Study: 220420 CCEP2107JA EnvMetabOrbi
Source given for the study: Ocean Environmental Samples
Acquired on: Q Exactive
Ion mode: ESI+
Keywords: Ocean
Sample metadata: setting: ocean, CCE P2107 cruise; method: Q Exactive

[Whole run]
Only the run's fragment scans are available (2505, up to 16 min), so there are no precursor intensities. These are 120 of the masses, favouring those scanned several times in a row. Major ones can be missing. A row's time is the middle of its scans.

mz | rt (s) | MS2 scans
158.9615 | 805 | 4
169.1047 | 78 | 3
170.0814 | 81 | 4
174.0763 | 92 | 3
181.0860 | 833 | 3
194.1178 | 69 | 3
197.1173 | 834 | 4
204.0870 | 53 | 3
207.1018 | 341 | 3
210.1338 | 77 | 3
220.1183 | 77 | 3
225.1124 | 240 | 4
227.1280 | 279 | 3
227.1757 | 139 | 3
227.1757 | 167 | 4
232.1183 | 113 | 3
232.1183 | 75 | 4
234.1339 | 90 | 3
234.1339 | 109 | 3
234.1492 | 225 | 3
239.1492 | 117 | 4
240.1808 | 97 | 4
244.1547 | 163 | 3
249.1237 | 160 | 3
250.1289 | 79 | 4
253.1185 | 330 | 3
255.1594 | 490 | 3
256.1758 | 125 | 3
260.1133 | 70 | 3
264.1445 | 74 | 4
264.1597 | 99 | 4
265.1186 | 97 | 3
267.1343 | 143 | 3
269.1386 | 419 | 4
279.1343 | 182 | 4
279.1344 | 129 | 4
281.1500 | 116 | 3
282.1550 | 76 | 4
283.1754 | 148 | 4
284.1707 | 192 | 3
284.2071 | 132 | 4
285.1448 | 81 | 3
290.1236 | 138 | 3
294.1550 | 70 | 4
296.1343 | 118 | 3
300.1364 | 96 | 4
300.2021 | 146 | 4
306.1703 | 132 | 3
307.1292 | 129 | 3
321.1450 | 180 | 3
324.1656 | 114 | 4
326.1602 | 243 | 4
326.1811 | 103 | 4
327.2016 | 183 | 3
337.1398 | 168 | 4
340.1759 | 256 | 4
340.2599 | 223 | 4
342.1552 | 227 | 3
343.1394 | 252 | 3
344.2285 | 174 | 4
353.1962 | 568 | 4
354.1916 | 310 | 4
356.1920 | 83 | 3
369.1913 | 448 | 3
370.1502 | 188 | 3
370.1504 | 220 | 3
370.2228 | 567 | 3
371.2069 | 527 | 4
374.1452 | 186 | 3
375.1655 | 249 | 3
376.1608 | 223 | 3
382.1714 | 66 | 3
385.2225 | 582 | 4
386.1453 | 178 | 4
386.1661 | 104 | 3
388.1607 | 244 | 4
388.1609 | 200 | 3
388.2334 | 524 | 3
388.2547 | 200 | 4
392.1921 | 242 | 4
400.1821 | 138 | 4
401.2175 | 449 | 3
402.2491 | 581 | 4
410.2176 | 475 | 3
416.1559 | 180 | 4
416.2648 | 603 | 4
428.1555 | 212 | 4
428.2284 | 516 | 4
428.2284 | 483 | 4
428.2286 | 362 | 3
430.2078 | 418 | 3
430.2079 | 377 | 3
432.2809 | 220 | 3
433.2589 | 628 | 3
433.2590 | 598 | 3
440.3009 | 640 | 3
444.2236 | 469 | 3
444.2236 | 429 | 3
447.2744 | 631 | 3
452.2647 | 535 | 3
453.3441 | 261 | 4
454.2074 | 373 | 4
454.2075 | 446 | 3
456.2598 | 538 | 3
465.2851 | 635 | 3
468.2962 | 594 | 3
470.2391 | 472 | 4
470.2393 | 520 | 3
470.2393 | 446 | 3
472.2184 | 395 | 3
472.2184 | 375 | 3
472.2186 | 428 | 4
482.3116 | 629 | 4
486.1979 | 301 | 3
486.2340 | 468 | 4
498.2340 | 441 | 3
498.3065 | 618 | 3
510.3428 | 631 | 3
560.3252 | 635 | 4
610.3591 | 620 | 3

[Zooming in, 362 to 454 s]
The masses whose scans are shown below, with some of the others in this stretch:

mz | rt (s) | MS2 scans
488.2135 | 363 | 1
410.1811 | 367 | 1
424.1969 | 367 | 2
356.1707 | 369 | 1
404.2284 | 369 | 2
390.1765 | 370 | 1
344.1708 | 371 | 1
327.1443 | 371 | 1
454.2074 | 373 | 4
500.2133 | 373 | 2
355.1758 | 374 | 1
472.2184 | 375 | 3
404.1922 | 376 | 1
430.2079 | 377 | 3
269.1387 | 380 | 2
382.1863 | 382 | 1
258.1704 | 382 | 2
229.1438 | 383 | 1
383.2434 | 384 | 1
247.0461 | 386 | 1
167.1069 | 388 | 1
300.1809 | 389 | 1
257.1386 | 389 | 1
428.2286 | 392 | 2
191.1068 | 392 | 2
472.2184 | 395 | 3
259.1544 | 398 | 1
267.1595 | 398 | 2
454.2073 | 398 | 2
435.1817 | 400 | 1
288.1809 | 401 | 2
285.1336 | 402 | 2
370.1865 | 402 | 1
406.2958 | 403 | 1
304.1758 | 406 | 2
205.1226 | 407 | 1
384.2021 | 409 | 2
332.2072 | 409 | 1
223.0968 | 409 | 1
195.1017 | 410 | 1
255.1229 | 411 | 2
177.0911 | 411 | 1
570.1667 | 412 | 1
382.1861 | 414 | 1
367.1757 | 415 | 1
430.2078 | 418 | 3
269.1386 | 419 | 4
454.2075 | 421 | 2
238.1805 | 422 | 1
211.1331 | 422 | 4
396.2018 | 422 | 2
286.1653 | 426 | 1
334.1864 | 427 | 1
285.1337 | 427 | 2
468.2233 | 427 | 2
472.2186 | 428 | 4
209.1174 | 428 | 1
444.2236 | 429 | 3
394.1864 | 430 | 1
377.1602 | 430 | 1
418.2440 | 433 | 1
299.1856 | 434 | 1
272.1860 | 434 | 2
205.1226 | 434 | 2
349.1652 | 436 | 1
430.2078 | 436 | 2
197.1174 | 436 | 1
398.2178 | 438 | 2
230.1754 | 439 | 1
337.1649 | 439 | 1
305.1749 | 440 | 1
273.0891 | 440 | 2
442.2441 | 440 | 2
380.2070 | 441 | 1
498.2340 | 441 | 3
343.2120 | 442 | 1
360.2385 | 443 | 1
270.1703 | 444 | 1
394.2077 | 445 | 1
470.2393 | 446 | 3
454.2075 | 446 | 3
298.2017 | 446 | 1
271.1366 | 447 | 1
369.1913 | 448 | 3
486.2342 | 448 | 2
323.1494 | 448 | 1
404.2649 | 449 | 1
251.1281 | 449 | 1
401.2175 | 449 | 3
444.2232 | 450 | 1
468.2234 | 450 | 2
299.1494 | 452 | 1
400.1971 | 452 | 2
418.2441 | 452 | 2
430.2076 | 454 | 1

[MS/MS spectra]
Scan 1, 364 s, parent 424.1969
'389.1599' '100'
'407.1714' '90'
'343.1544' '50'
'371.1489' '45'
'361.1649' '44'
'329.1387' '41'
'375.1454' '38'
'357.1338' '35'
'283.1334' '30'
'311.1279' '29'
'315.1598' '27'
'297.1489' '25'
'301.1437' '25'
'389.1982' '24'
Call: Likely formula C21H26O8 ([M+NH4]+, ion C21H30NO8+).
Annotated peaks: 283.1334: C18H19O3+ | 297.1489: C19H21O3+ | 301.1437: C18H21O4+ loss of C3H9NO4 | 311.1279: C19H19O4+ | 315.1598: C19H23O4+ loss of C2H7NO4 | 329.1387: C19H21O5+ | 343.1544: C20H23O5+ | 357.1338: C20H21O6+ | 361.1649: C20H25O6+ loss of CH5NO2 | 371.1489: C21H23O6+ loss of 2 H2O + NH3 | 375.1454: C20H23O7+ | 389.1599: C21H25O7+ loss of H2O + NH3 | 407.1714: C21H27O8+ loss of NH3

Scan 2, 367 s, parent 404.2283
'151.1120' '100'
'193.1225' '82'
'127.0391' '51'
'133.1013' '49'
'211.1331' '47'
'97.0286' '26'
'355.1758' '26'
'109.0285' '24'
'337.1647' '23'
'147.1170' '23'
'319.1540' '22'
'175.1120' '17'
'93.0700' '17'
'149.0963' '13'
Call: Likely formula C19H30O8 ([M+NH4]+, ion C19H34NO8+).
Annotated peaks: 93.0700: C7H9+ | 97.0286: C5H5O2+ | 109.0285: C6H5O2+ | 127.0391: C6H7O3+ | 133.1013: C10H13+ | 147.1170: C11H15+ | 149.0963: C10H13O+ | 151.1120: C10H15O+ | 175.1120: C12H15O+ | 193.1225: C12H17O2+ | 211.1331: C12H19O3+ loss of C7H15NO5 | 319.1540: C18H23O5+ | 337.1647: C18H25O6+ | 355.1758: C18H27O7+
Ranked candidates for C19H30O8 [M+NH4]+: CCC=CCC1C(=O)CCC1CC(=O)OCC1OC(OC)C(O)C(O)C1O (in silico): 0.16 | something else: 0.84

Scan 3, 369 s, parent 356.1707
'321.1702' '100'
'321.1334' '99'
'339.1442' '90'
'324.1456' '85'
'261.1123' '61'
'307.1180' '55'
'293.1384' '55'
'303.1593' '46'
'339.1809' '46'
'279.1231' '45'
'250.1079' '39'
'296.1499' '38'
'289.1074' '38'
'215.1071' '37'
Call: Composition C17H26NO7+; not identified further.
Annotated peaks: 215.1071: C14H15O2+ | 250.1079: C13H16NO4+ loss of C4H10O3 | 261.1123: C15H17O4+ | 279.1231: C15H19O5+ loss of C2H7NO2 | 289.1074: C16H17O5+ | 293.1384: C16H21O5+ loss of CH5NO2 | 296.1499: C15H22NO5+ loss of C2H4O2 | 307.1180: C16H19O6+ | 321.1334: C17H21O6+ loss of H2O + NH3 | 324.1456: C16H22NO6+ loss of CH4O | 339.1442: C17H23O7+ loss of NH3

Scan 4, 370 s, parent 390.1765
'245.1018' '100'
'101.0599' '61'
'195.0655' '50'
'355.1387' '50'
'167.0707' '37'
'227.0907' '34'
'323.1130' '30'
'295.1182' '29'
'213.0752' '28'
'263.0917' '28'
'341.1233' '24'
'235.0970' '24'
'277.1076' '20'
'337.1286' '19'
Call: Likely formula C17H24O9 ([M+NH4]+, ion C17H28NO9+).
Annotated peaks: 101.0599: C5H9O2+ | 167.0707: C9H11O3+ | 195.0655: C10H11O4+ loss of C7H17NO5 | 213.0752: C10H13O5+ loss of C7H15NO4 | 245.1018: C11H17O6+ loss of C6H11NO3 | 263.0917: C14H15O5+ | 277.1076: C15H17O5+ | 295.1182: C15H19O6+ | 323.1130: C16H19O7+ | 337.1286: C17H21O7+ loss of 2 H2O + NH3 | 341.1233: C16H21O8+ | 355.1387: C17H23O8+ loss of H2O + NH3

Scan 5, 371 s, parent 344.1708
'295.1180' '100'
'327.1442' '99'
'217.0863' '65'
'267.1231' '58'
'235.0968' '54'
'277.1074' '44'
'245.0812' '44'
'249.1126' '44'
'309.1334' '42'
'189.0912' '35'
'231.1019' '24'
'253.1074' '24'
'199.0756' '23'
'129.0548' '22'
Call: Likely formula C16H22O7 ([M+NH4]+, ion C16H26NO7+).
Annotated peaks: 129.0548: C6H9O3+ | 189.0912: C12H13O2+ | 199.0756: C13H11O2+ | 217.0863: C13H13O3+ | 231.1019: C14H15O3+ | 235.0968: C13H15O4+ | 245.0812: C14H13O4+ | 249.1126: C14H17O4+ | 253.1074: C13H17O5+ loss of C3H9NO2 | 267.1231: C14H19O5+ loss of C2H7NO2 | 277.1074: C15H17O5+ | 295.1180: C15H19O6+ | 309.1334: C16H21O6+ loss of H2O + NH3 | 327.1442: C16H23O7+ loss of NH3

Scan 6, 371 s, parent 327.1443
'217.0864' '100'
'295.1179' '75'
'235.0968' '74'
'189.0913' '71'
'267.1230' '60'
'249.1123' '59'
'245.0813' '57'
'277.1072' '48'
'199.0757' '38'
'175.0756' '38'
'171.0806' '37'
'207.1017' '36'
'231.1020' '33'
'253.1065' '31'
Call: Comes out with scan 5, and the two masses fit one molecule, C16H22O7, as [M+NH4]+ there and [M+H]+ here. So this ion is probably C16H23O7+.
Annotated peaks: 171.0806: C12H11O+ | 175.0756: C11H11O2+ loss of C5H12O5 | 189.0913: C12H13O2+ loss of C4H10O5 | 199.0757: C13H11O2+ | 207.1017: C12H15O3+ loss of C4H8O4 | 217.0864: C13H13O3+ | 231.1020: C14H15O3+ | 235.0968: C13H15O4+ loss of C3H8O3 | 245.0813: C14H13O4+ | 249.1123: C14H17O4+ loss of C2H6O3 | 253.1065: C13H17O5+ loss of C3H6O2 | 267.1230: C14H19O5+ loss of C2H4O2 | 277.1072: C15H17O5+ | 295.1179: C15H19O6+ loss of CH4O

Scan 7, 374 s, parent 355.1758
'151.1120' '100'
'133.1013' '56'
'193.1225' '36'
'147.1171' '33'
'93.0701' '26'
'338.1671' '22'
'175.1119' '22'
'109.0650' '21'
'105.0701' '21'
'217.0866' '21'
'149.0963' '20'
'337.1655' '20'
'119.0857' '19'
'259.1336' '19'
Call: Tentative composition C18H27O7+.
Annotated peaks: 93.0701: C7H9+ | 105.0701: C8H9+ | 109.0650: C7H9O+ | 119.0857: C9H11+ | 133.1013: C10H13+ | 147.1171: C11H15+ | 149.0963: C10H13O+ | 151.1120: C10H15O+ | 175.1119: C12H15O+ loss of C6H12O6 | 193.1225: C12H17O2+ loss of C6H10O5 | 259.1336: C16H19O3+ | 337.1655: C18H25O6+ loss of H2O

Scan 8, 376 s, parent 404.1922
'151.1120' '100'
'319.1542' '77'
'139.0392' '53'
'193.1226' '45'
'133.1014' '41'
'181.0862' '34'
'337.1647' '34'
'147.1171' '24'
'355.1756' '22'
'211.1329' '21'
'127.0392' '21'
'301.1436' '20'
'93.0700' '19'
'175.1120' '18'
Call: Likely formula C18H26O9 ([M+NH4]+, ion C18H30NO9+).
Annotated peaks: 93.0700: C7H9+ | 127.0392: C6H7O3+ | 133.1014: C10H13+ | 139.0392: C7H7O3+ | 147.1171: C11H15+ | 151.1120: C10H15O+ | 175.1120: C12H15O+ | 181.0862: C10H13O3+ | 193.1226: C12H17O2+ | 211.1329: C12H19O3+ loss of C6H11NO6

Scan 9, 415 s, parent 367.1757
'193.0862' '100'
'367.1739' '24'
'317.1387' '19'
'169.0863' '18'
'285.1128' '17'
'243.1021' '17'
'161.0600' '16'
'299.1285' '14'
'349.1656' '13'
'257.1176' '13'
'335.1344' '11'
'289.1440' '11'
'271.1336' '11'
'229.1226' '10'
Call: Composition C19H27O7+; not identified further.
Annotated peaks: 161.0600: C10H9O2+ | 169.0863: C9H13O3+ loss of C10H14O4 | 193.0862: C11H13O3+ loss of C8H14O4 | 229.1226: C15H17O2+ loss of C4H10O5 | 257.1176: C16H17O3+ | 271.1336: C17H19O3+ | 285.1128: C17H17O4+ | 289.1440: C17H21O4+ loss of C2H6O3 | 299.1285: C18H19O4+ | 317.1387: C18H21O5+ | 349.1656: C19H25O6+ loss of H2O | 367.1739: C19H27O7+ precursor

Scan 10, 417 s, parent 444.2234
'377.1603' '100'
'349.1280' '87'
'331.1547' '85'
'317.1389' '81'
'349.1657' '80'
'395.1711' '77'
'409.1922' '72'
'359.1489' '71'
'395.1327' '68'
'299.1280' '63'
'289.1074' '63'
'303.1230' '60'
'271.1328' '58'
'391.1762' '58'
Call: Likely formula C21H30O9 ([M+NH4]+, ion C21H34NO9+).
Annotated peaks: 299.1280: C18H19O4+ | 317.1389: C18H21O5+ | 331.1547: C19H23O5+ | 349.1280: C18H21O7+ | 349.1657: C19H25O6+ | 359.1489: C20H23O6+ | 377.1603: C20H25O7+ | 391.1762: C21H27O7+ loss of 2 H2O + NH3 | 395.1711: C20H27O8+

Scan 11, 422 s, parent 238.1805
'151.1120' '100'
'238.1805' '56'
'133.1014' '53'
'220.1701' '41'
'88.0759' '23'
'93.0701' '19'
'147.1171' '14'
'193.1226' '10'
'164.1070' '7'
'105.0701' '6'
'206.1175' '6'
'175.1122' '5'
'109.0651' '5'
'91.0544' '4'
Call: Likely formula C14H23NO2 ([M+H]+, ion C14H24NO2+).
Annotated peaks: 88.0759: C4H10NO+ loss of C10H14O | 91.0544: C7H7+ loss of C7H17NO2 | 93.0701: C7H9+ loss of C7H15NO2 | 105.0701: C8H9+ loss of C6H15NO2 | 109.0651: C7H9O+ loss of C7H15NO | 133.1014: C10H13+ loss of C4H11NO2 | 147.1171: C11H15+ loss of C3H9NO2 | 151.1120: C10H15O+ loss of C4H9NO | 164.1070: C10H14NO+ loss of C4H10O | 175.1122: C12H15O+ | 193.1226: C12H17O2+ loss of C2H7N | 220.1701: C14H22NO+ loss of H2O | 238.1805: C14H24NO2+ precursor

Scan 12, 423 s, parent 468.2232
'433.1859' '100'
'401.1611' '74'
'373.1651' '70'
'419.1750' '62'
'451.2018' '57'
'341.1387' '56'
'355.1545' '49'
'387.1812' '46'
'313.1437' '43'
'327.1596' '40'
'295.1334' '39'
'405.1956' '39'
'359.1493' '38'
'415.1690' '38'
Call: Likely formula C23H30O9 ([M+NH4]+, ion C23H34NO9+).
Annotated peaks: 327.1596: C20H23O4+ | 341.1387: C20H21O5+ | 355.1545: C21H23O5+ | 359.1493: C20H23O6+ | 373.1651: C21H25O6+ | 387.1812: C22H27O6+ | 401.1611: C22H25O7+ | 433.1859: C23H29O8+ loss of H2O + NH3

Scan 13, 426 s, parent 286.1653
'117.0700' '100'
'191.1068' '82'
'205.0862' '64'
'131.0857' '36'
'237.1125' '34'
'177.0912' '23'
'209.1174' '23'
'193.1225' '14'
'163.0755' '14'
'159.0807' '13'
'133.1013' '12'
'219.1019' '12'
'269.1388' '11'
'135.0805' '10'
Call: Composition C14H24NO5+; not identified further.
Annotated peaks: 117.0700: C9H9+ | 131.0857: C10H11+ | 133.1013: C10H13+ loss of C4H11NO5 | 135.0805: C9H11O+ loss of C5H13NO4 | 159.0807: C11H11O+ | 177.0912: C11H13O2+ | 191.1068: C12H15O2+ | 193.1225: C12H17O2+ loss of C2H7NO3 | 205.0862: C12H13O3+ | 209.1174: C12H17O3+ loss of C2H7NO2 | 219.1019: C13H15O3+ | 237.1125: C13H17O4+ | 269.1388: C14H21O5+ loss of NH3

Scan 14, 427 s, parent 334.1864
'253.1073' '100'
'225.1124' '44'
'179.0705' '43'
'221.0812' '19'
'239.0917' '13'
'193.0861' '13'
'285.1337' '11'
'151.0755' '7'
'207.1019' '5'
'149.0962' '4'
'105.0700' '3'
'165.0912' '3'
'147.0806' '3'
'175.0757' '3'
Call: Likely formula C15H24O7 ([M+NH4]+, ion C15H28NO7+).
Annotated peaks: 151.0755: C9H11O2+ | 179.0705: C10H11O3+ | 207.1019: C12H15O3+ | 221.0812: C12H13O4+ | 225.1124: C12H17O4+ | 239.0917: C12H15O5+ | 253.1073: C13H17O5+ | 285.1337: C14H21O6+

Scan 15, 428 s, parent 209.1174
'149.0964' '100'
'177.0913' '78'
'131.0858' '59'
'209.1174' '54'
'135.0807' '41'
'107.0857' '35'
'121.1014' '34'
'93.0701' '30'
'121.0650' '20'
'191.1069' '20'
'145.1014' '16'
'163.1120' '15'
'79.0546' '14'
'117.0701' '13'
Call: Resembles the [M+H]+ spectrum of Methyl jasmonate (CCC=CCC1C(=O)CCC1CC(=O)OC, m/z 225.1485); the precursor differs by -CH4. 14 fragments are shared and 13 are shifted. So [M+H]+ of C12H16O3. Treat the relationship as a lead only.
Annotated peaks: 79.0546: C6H7+ loss of C6H10O3 | 93.0701: C7H9+ loss of C5H8O3 | 107.0857: C8H11+ loss of C4H6O3 | 117.0701: C9H9+ loss of C3H8O3 | 121.1014: C9H13+ loss of C3H4O3 | 131.0858: C10H11+ loss of C2H6O3 | 135.0807: C9H11O+ loss of C3H6O2 | 145.1014: C11H13+ loss of CH2O2 + H2O | 149.0964: C10H13O+ loss of C2H4O2 | 177.0913: C11H13O2+ loss of CH4O | 191.1069: C12H15O2+ loss of H2O | 209.1174: C12H17O3+ precursor

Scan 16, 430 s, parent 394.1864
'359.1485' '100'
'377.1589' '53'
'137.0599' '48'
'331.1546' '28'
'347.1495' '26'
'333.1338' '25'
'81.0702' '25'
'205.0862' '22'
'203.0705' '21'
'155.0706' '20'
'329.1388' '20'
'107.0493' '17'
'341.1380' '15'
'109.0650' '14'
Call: Likely formula C20H24O7 ([M+NH4]+, ion C20H28NO7+).
Annotated peaks: 81.0702: C6H9+ | 107.0493: C7H7O+ | 109.0650: C7H9O+ | 137.0599: C8H9O2+ | 155.0706: C8H11O3+ | 203.0705: C12H11O3+ loss of C8H17NO4 | 205.0862: C12H13O3+ loss of C8H15NO4 | 329.1388: C19H21O5+ | 331.1546: C19H23O5+ loss of CH5NO2 | 333.1338: C18H21O6+ loss of C2H7NO | 341.1380: C20H21O5+ loss of 2 H2O + NH3 | 347.1495: C19H23O6+ loss of CH5NO | 359.1485: C20H23O6+ loss of H2O + NH3 | 377.1589: C20H25O7+ loss of NH3

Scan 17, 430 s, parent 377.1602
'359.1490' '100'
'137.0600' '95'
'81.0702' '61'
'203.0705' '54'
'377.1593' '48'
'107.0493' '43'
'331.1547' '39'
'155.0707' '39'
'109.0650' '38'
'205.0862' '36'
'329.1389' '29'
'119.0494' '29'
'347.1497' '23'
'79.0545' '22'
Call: Elutes with scan 16, and together they fit one molecule, C20H24O7, as [M+NH4]+ there and [M+H]+ here. That would make the ion C20H25O7+.
Annotated peaks: 79.0545: C6H7+ | 81.0702: C6H9+ | 107.0493: C7H7O+ | 109.0650: C7H9O+ | 119.0494: C8H7O+ | 137.0600: C8H9O2+ | 155.0707: C8H11O3+ | 203.0705: C12H11O3+ loss of C8H14O4 | 205.0862: C12H13O3+ loss of C8H12O4 | 329.1389: C19H21O5+ loss of CH4O2 | 331.1547: C19H23O5+ loss of CH2O2 | 347.1497: C19H23O6+ loss of CH2O | 359.1490: C20H23O6+ loss of H2O | 377.1593: C20H25O7+ precursor

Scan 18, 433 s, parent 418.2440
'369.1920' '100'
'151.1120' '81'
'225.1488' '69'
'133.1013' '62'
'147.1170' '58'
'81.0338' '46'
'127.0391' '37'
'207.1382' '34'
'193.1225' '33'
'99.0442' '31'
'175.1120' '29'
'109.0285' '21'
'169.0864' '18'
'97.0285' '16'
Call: Likely formula C20H32O8 ([M+NH4]+, ion C20H36NO8+). Likely class: Fatty Acyls.
Annotated peaks: 81.0338: C5H5O+ | 97.0285: C5H5O2+ | 99.0442: C5H7O2+ | 109.0285: C6H5O2+ | 127.0391: C6H7O3+ | 133.1013: C10H13+ | 147.1170: C11H15+ | 151.1120: C10H15O+ | 169.0864: C9H13O3+ | 175.1120: C12H15O+ | 193.1225: C12H17O2+ | 207.1382: C13H19O2+ | 225.1488: C13H21O3+ loss of C7H15NO5 | 369.1920: C19H29O7+

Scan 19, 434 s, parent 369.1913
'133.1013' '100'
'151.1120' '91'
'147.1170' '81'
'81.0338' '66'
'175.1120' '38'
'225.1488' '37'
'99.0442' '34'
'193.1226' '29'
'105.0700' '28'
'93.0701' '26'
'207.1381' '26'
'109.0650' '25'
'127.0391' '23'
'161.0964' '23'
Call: Likely formula C19H28O7 ([M+H]+, ion C19H29O7+).
Annotated peaks: 81.0338: C5H5O+ | 93.0701: C7H9+ | 99.0442: C5H7O2+ | 105.0700: C8H9+ | 109.0650: C7H9O+ | 127.0391: C6H7O3+ | 133.1013: C10H13+ | 147.1170: C11H15+ | 151.1120: C10H15O+ | 161.0964: C11H13O+ | 175.1120: C12H15O+ loss of C7H14O6 | 193.1226: C12H17O2+ loss of C7H12O5 | 207.1381: C13H19O2+ loss of C6H10O5 | 225.1488: C13H21O3+ loss of C6H8O4

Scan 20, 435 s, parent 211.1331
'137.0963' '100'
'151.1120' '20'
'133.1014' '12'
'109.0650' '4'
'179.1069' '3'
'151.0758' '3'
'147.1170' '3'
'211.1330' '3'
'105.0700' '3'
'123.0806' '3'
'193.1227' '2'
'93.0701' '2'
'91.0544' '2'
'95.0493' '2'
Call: Likely formula C12H18O3 ([M+H]+, ion C12H19O3+).
Annotated peaks: 109.0650: C7H9O+ loss of C5H10O2 | 133.1014: C10H13+ loss of C2H6O3 | 137.0963: C9H13O+ loss of C3H6O2 | 151.1120: C10H15O+ loss of C2H4O2 | 211.1330: C12H19O3+ precursor

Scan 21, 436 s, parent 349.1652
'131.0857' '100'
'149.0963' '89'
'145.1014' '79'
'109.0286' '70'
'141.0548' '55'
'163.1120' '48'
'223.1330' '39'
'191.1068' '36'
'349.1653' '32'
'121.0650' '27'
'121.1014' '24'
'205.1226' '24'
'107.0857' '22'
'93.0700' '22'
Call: Composition C19H25O6+; not identified further.
Annotated peaks: 93.0700: C7H9+ | 107.0857: C8H11+ | 109.0286: C6H5O2+ | 121.0650: C8H9O+ | 121.1014: C9H13+ | 131.0857: C10H11+ | 141.0548: C7H9O3+ | 145.1014: C11H13+ | 149.0963: C10H13O+ | 163.1120: C11H15O+ loss of C8H10O5 | 191.1068: C12H15O2+ loss of C7H10O4 | 205.1226: C13H17O2+ loss of C6H8O4 | 223.1330: C13H19O3+ loss of C6H6O3 | 349.1653: C19H25O6+ precursor

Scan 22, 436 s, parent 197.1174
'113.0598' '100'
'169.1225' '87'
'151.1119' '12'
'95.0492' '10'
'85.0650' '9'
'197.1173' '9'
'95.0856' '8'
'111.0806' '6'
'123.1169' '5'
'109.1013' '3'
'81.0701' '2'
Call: Composition C11H17O3+; not identified further.
Annotated peaks: 85.0650: C5H9O+ loss of C6H8O2 | 95.0492: C6H7O+ loss of C5H10O2 | 95.0856: C7H11+ loss of C4H6O3 | 111.0806: C7H11O+ loss of C4H6O2 | 113.0598: C6H9O2+ loss of C5H8O | 123.1169: C9H15+ loss of C2H2O3 | 151.1119: C10H15O+ loss of CH2O2 | 169.1225: C10H17O2+ loss of CO | 197.1173: C11H17O3+ precursor

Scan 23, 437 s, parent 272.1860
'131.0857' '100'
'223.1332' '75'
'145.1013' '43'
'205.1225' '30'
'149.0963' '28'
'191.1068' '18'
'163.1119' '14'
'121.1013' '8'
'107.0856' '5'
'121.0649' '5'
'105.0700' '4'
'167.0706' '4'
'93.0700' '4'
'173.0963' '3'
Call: Composition C14H26NO4+; not identified further.
Annotated peaks: 107.0856: C8H11+ loss of C6H15NO4 | 121.0649: C8H9O+ | 121.1013: C9H13+ loss of C5H13NO4 | 131.0857: C10H11+ | 145.1013: C11H13+ | 149.0963: C10H13O+ | 163.1119: C11H15O+ | 191.1068: C12H15O2+ | 205.1225: C13H17O2+ | 223.1332: C13H19O3+

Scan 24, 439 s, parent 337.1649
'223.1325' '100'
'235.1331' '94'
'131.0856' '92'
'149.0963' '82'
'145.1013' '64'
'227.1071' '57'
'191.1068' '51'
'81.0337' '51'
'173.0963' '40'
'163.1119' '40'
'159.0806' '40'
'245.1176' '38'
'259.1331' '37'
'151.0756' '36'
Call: Tentative composition C18H25O6+.
Annotated peaks: 81.0337: C5H5O+ | 131.0856: C10H11+ | 145.1013: C11H13+ loss of C7H12O6 | 149.0963: C10H13O+ loss of C8H12O5 | 151.0756: C9H11O2+ loss of C9H14O4 | 159.0806: C11H11O+ loss of C7H14O5 | 163.1119: C11H15O+ loss of C7H10O5 | 173.0963: C12H13O+ loss of C6H12O5 | 191.1068: C12H15O2+ loss of C6H10O4 | 223.1325: C13H19O3+ loss of C5H6O3 | 227.1071: C15H15O2+ | 235.1331: C14H19O3+ loss of C4H6O3 | 245.1176: C15H17O3+ loss of C3H8O3 | 259.1331: C16H19O3+ loss of C2H6O3

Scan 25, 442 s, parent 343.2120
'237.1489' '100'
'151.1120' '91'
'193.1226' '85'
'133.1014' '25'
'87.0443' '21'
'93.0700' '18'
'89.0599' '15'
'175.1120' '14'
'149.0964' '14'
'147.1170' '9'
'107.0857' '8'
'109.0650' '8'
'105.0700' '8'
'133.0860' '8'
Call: Likely formula C18H30O6 ([M+H]+, ion C18H31O6+).
Annotated peaks: 87.0443: C4H7O2+ | 89.0599: C4H9O2+ | 93.0700: C7H9+ | 105.0700: C8H9+ | 107.0857: C8H11+ | 109.0650: C7H9O+ | 133.0860: C6H13O3+ | 133.1014: C10H13+ | 147.1170: C11H15+ loss of C7H16O6 | 149.0964: C10H13O+ loss of C8H18O5 | 151.1120: C10H15O+ loss of C8H16O5 | 175.1120: C12H15O+ | 193.1226: C12H17O2+ loss of C6H14O4 | 237.1489: C14H21O3+ loss of C4H10O3
Ranked candidates for C18H30O6 [M+H]+: CCC=CCC1C(=O)CCC1CC(=O)OCCOCCOCCO (in silico): 0.10 | something else: 0.90

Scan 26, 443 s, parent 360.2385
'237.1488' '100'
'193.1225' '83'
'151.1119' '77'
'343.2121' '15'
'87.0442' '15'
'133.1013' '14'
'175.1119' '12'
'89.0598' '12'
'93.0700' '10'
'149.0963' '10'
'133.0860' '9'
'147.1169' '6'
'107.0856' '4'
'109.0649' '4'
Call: Appears at about the same time as scan 25, and together they fit one molecule, C18H30O6, as [M+H]+ there and [M+NH4]+ here. So this ion is probably C18H34NO6+.
Annotated peaks: 87.0442: C4H7O2+ | 89.0598: C4H9O2+ | 93.0700: C7H9+ | 133.0860: C6H13O3+ | 133.1013: C10H13+ | 147.1169: C11H15+ | 149.0963: C10H13O+ | 151.1119: C10H15O+ | 175.1119: C12H15O+ | 193.1225: C12H17O2+ | 343.2121: C18H31O6+ loss of NH3

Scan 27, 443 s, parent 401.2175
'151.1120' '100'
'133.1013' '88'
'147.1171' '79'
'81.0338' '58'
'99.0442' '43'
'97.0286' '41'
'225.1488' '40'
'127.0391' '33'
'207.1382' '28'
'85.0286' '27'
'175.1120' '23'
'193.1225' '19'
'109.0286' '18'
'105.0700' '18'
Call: Likely formula C20H32O8 ([M+H]+, ion C20H33O8+). Likely class: Fatty Acyls.
Annotated peaks: 81.0338: C5H5O+ | 85.0286: C4H5O2+ | 97.0286: C5H5O2+ | 99.0442: C5H7O2+ | 105.0700: C8H9+ | 109.0286: C6H5O2+ | 127.0391: C6H7O3+ | 133.1013: C10H13+ | 147.1171: C11H15+ | 151.1120: C10H15O+ | 175.1120: C12H15O+ | 193.1225: C12H17O2+ | 207.1382: C13H19O2+ loss of C7H14O6 | 225.1488: C13H21O3+ loss of C7H12O5

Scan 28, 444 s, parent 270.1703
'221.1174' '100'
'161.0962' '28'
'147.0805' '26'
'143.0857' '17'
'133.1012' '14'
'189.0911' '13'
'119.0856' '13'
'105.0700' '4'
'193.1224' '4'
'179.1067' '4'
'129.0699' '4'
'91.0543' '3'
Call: Likely formula C14H20O4 ([M+NH4]+, ion C14H24NO4+).
Annotated peaks: 105.0700: C8H9+ loss of C6H15NO4 | 119.0856: C9H11+ loss of C5H13NO4 | 133.1012: C10H13+ loss of C4H11NO4 | 143.0857: C11H11+ | 147.0805: C10H11O+ | 161.0962: C11H13O+ | 189.0911: C12H13O2+ | 221.1174: C13H17O3+

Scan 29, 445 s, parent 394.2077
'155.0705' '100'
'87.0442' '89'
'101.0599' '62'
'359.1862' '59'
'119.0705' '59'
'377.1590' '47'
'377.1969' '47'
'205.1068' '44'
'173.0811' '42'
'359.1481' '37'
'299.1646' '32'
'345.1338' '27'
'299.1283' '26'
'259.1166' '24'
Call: Low-mass fragments fit 173.0811 C8H13O4+, 155.0705 C8H11O3+, 119.0705 C5H11O3+, 101.0599 C5H9O2+, 87.0442 C4H7O2+. Tentative formulas, best first: C17H32NO9+ 0.23.

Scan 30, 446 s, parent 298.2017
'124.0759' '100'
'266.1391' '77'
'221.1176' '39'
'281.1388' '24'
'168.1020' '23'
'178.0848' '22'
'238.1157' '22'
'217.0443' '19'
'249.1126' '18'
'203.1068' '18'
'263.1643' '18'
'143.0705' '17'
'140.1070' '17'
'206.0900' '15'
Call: Composition C16H28NO4+; not identified further.
Annotated peaks: 124.0759: C7H10NO+ loss of C9H18O3 | 140.1070: C8H14NO+ loss of C8H14O3 | 143.0705: C7H11O3+ loss of C9H17NO | 168.1020: C9H14NO2+ loss of C7H14O2 | 203.1068: C13H15O2+ | 221.1176: C13H17O3+ | 263.1643: C16H23O3+ loss of H2O + NH3

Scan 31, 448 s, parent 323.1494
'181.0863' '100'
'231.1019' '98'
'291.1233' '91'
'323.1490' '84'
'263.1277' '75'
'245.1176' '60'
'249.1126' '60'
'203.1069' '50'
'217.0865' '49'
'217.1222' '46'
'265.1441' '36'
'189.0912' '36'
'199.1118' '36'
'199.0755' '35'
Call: Composition C17H23O6+; not identified further.
Annotated peaks: 181.0863: C10H13O3+ loss of C7H10O3 | 189.0912: C12H13O2+ loss of C5H10O4 | 199.1118: C14H15O+ loss of C3H8O5 | 203.1069: C13H15O2+ loss of C4H8O4 | 217.0865: C13H13O3+ loss of C4H10O3 | 217.1222: C14H17O2+ loss of C3H6O4 | 231.1019: C14H15O3+ loss of C3H8O3 | 245.1176: C15H17O3+ loss of C2H6O3 | 249.1126: C14H17O4+ loss of C3H6O2 | 263.1277: C15H19O4+ loss of C2H4O2 | 265.1441: C15H21O4+ loss of C2H2O2 | 291.1233: C16H19O5+ loss of CH4O | 323.1490: C17H23O6+ precursor

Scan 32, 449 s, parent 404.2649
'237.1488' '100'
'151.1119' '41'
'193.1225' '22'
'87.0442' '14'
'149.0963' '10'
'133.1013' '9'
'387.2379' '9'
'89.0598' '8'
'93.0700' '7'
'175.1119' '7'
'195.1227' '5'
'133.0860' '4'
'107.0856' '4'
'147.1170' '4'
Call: Likely formula C20H34O7 ([M+NH4]+, ion C20H38NO7+). Some main peaks are unassigned, so the spectrum may be mixed.

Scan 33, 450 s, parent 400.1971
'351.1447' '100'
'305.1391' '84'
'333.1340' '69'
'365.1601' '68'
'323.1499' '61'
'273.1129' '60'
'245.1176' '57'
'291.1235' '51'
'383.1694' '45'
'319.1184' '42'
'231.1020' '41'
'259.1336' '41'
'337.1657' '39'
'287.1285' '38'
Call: Composition C19H30NO8+; not identified further.
Annotated peaks: 259.1336: C16H19O3+ | 273.1129: C16H17O4+ | 287.1285: C17H19O4+ | 291.1235: C16H19O5+ | 305.1391: C17H21O5+ | 319.1184: C17H19O6+ | 323.1499: C17H23O6+ loss of C2H7NO2 | 333.1340: C18H21O6+ | 337.1657: C18H25O6+ loss of CH5NO2 | 351.1447: C18H23O7+ | 365.1601: C19H25O7+ loss of H2O + NH3

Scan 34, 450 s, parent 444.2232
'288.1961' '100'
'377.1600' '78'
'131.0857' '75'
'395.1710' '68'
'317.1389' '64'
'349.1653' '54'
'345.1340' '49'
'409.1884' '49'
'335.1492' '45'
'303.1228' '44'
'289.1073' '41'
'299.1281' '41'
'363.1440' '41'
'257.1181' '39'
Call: Composition C21H34NO9+; not identified further.
Annotated peaks: 131.0857: C10H11+ | 288.1961: C18H26NO2+ loss of C3H8O7 | 299.1281: C18H19O4+ | 317.1389: C18H21O5+ | 335.1492: C18H23O6+ | 345.1340: C19H21O6+ | 349.1653: C19H25O6+ | 363.1440: C19H23O7+ | 377.1600: C20H25O7+ | 395.1710: C20H27O8+

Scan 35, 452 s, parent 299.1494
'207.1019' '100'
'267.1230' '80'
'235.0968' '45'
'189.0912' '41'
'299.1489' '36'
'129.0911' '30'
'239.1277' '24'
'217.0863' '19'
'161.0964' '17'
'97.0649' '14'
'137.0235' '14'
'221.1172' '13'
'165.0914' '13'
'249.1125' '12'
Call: Likely formula C15H22O6 ([M+H]+, ion C15H23O6+).
Annotated peaks: 97.0649: C6H9O+ | 129.0911: C7H13O2+ loss of C8H10O4 | 137.0235: C7H5O3+ loss of C8H18O3 | 161.0964: C11H13O+ loss of C4H10O5 | 165.0914: C10H13O2+ loss of C5H10O4 | 189.0912: C12H13O2+ | 207.1019: C12H15O3+ loss of C3H8O3 | 217.0863: C13H13O3+ | 221.1172: C13H17O3+ loss of C2H6O3 | 235.0968: C13H15O4+ | 239.1277: C13H19O4+ loss of C2H4O2 | 249.1125: C14H17O4+ | 267.1230: C14H19O5+ loss of CH4O | 299.1489: C15H23O6+ precursor

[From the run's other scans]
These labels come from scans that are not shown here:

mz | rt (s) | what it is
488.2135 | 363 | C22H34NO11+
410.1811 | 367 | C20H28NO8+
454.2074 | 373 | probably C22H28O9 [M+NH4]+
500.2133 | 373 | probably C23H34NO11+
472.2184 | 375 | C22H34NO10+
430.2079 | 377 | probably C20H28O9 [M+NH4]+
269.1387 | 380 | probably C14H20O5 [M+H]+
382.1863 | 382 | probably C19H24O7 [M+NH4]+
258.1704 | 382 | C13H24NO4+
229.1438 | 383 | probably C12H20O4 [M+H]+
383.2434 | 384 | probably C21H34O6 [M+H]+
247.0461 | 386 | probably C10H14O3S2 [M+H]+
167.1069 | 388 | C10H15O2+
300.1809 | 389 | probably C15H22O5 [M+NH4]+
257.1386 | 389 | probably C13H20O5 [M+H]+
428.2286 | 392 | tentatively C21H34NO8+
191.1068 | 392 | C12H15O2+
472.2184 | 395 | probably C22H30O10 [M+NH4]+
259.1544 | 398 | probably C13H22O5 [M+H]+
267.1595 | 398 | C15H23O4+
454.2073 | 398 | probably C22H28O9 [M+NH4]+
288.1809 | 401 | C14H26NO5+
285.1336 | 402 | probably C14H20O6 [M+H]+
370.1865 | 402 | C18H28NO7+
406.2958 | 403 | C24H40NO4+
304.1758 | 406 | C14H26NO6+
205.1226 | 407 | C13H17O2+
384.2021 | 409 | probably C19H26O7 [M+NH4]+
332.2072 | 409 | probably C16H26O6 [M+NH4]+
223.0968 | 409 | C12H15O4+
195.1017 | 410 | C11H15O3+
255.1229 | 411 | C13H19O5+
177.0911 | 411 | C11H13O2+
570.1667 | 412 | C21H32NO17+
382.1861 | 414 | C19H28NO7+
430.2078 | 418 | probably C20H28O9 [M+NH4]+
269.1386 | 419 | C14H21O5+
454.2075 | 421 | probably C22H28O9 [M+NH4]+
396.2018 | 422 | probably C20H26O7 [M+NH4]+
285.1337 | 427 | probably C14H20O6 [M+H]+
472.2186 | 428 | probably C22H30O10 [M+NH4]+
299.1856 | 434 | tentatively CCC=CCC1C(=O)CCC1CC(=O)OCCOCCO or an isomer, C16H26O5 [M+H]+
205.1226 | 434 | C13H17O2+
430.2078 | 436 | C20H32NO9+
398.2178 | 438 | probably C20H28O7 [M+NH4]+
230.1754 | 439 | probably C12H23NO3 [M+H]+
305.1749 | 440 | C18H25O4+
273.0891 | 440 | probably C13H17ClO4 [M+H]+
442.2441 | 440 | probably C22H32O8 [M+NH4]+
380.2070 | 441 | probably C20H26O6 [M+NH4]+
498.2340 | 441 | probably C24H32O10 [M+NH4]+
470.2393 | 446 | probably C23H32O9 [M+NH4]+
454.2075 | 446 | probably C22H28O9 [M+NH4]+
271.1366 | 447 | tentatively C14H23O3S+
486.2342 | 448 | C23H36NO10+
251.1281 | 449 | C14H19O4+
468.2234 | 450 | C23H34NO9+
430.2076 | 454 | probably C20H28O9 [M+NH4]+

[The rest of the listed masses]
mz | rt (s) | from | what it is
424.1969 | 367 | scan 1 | probably C21H26O8 [M+NH4]+
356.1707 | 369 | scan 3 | C17H26NO7+
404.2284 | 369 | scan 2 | probably C19H30O8 [M+NH4]+
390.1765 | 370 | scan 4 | probably C17H24O9 [M+NH4]+
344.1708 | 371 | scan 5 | probably C16H22O7 [M+NH4]+
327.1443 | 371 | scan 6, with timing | probably [M+H]+ of the molecule that gives 344.1708 (C16H22O7)
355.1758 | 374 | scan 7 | tentatively C18H27O7+
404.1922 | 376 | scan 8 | probably C18H26O9 [M+NH4]+
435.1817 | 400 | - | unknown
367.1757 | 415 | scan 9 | C19H27O7+
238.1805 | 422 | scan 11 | probably C14H23NO2 [M+H]+
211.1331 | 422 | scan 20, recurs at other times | probably C12H18O3 [M+H]+ (perhaps background, or a peak's tail)
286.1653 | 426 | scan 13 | C14H24NO5+
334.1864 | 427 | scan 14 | probably C15H24O7 [M+NH4]+
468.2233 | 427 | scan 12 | probably C23H30O9 [M+NH4]+
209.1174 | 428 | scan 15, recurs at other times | probably C12H16O3 [M+H]+ (perhaps background, or a peak's tail)
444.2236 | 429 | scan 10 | probably C21H30O9 [M+NH4]+
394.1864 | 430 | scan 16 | probably C20H24O7 [M+NH4]+
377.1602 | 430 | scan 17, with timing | probably [M+H]+ of the molecule that gives 394.1864 (C20H24O7)
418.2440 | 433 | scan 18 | probably C20H32O8 [M+NH4]+
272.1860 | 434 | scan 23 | C14H26NO4+
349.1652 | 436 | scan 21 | C19H25O6+
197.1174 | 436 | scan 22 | C11H17O3+
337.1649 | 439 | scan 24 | tentatively C18H25O6+
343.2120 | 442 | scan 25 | probably C18H30O6 [M+H]+
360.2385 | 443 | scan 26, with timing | probably [M+NH4]+ of the molecule that gives 343.2120 (C18H30O6)
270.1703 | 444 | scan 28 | probably C14H20O4 [M+NH4]+
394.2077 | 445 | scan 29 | unknown
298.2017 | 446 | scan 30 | C16H28NO4+
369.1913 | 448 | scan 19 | probably C19H28O7 [M+H]+
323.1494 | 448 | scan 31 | C17H23O6+
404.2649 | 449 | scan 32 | probably C20H34O7 [M+NH4]+ (the spectrum may be mixed), in a PEG-type series, so probably a contaminant
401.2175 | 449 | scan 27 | probably C20H32O8 [M+H]+
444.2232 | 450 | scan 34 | C21H34NO9+
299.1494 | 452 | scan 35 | probably C15H22O6 [M+H]+
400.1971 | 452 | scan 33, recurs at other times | C19H30NO8+ (perhaps background, or a peak's tail)
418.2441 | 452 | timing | probably [M+NH4]+ of the molecule that gives 401.2175 (C20H32O8)

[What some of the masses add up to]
- At 371 s, 2 masses probably come from one molecule, C16H22O7: 344.1708 [M+NH4]+ and 327.1443 [M+H]+.
- At 430 s, 2 masses probably come from one molecule, C20H24O7: 394.1864 [M+NH4]+ and 377.1602 [M+H]+.
- At 442 s, 2 masses probably come from one molecule, C18H30O6: 343.2120 [M+H]+ and 360.2385 [M+NH4]+.
- At 449 s, 2 masses probably come from one molecule, C20H32O8: 401.2175 [M+H]+ and 418.2441 [M+NH4]+.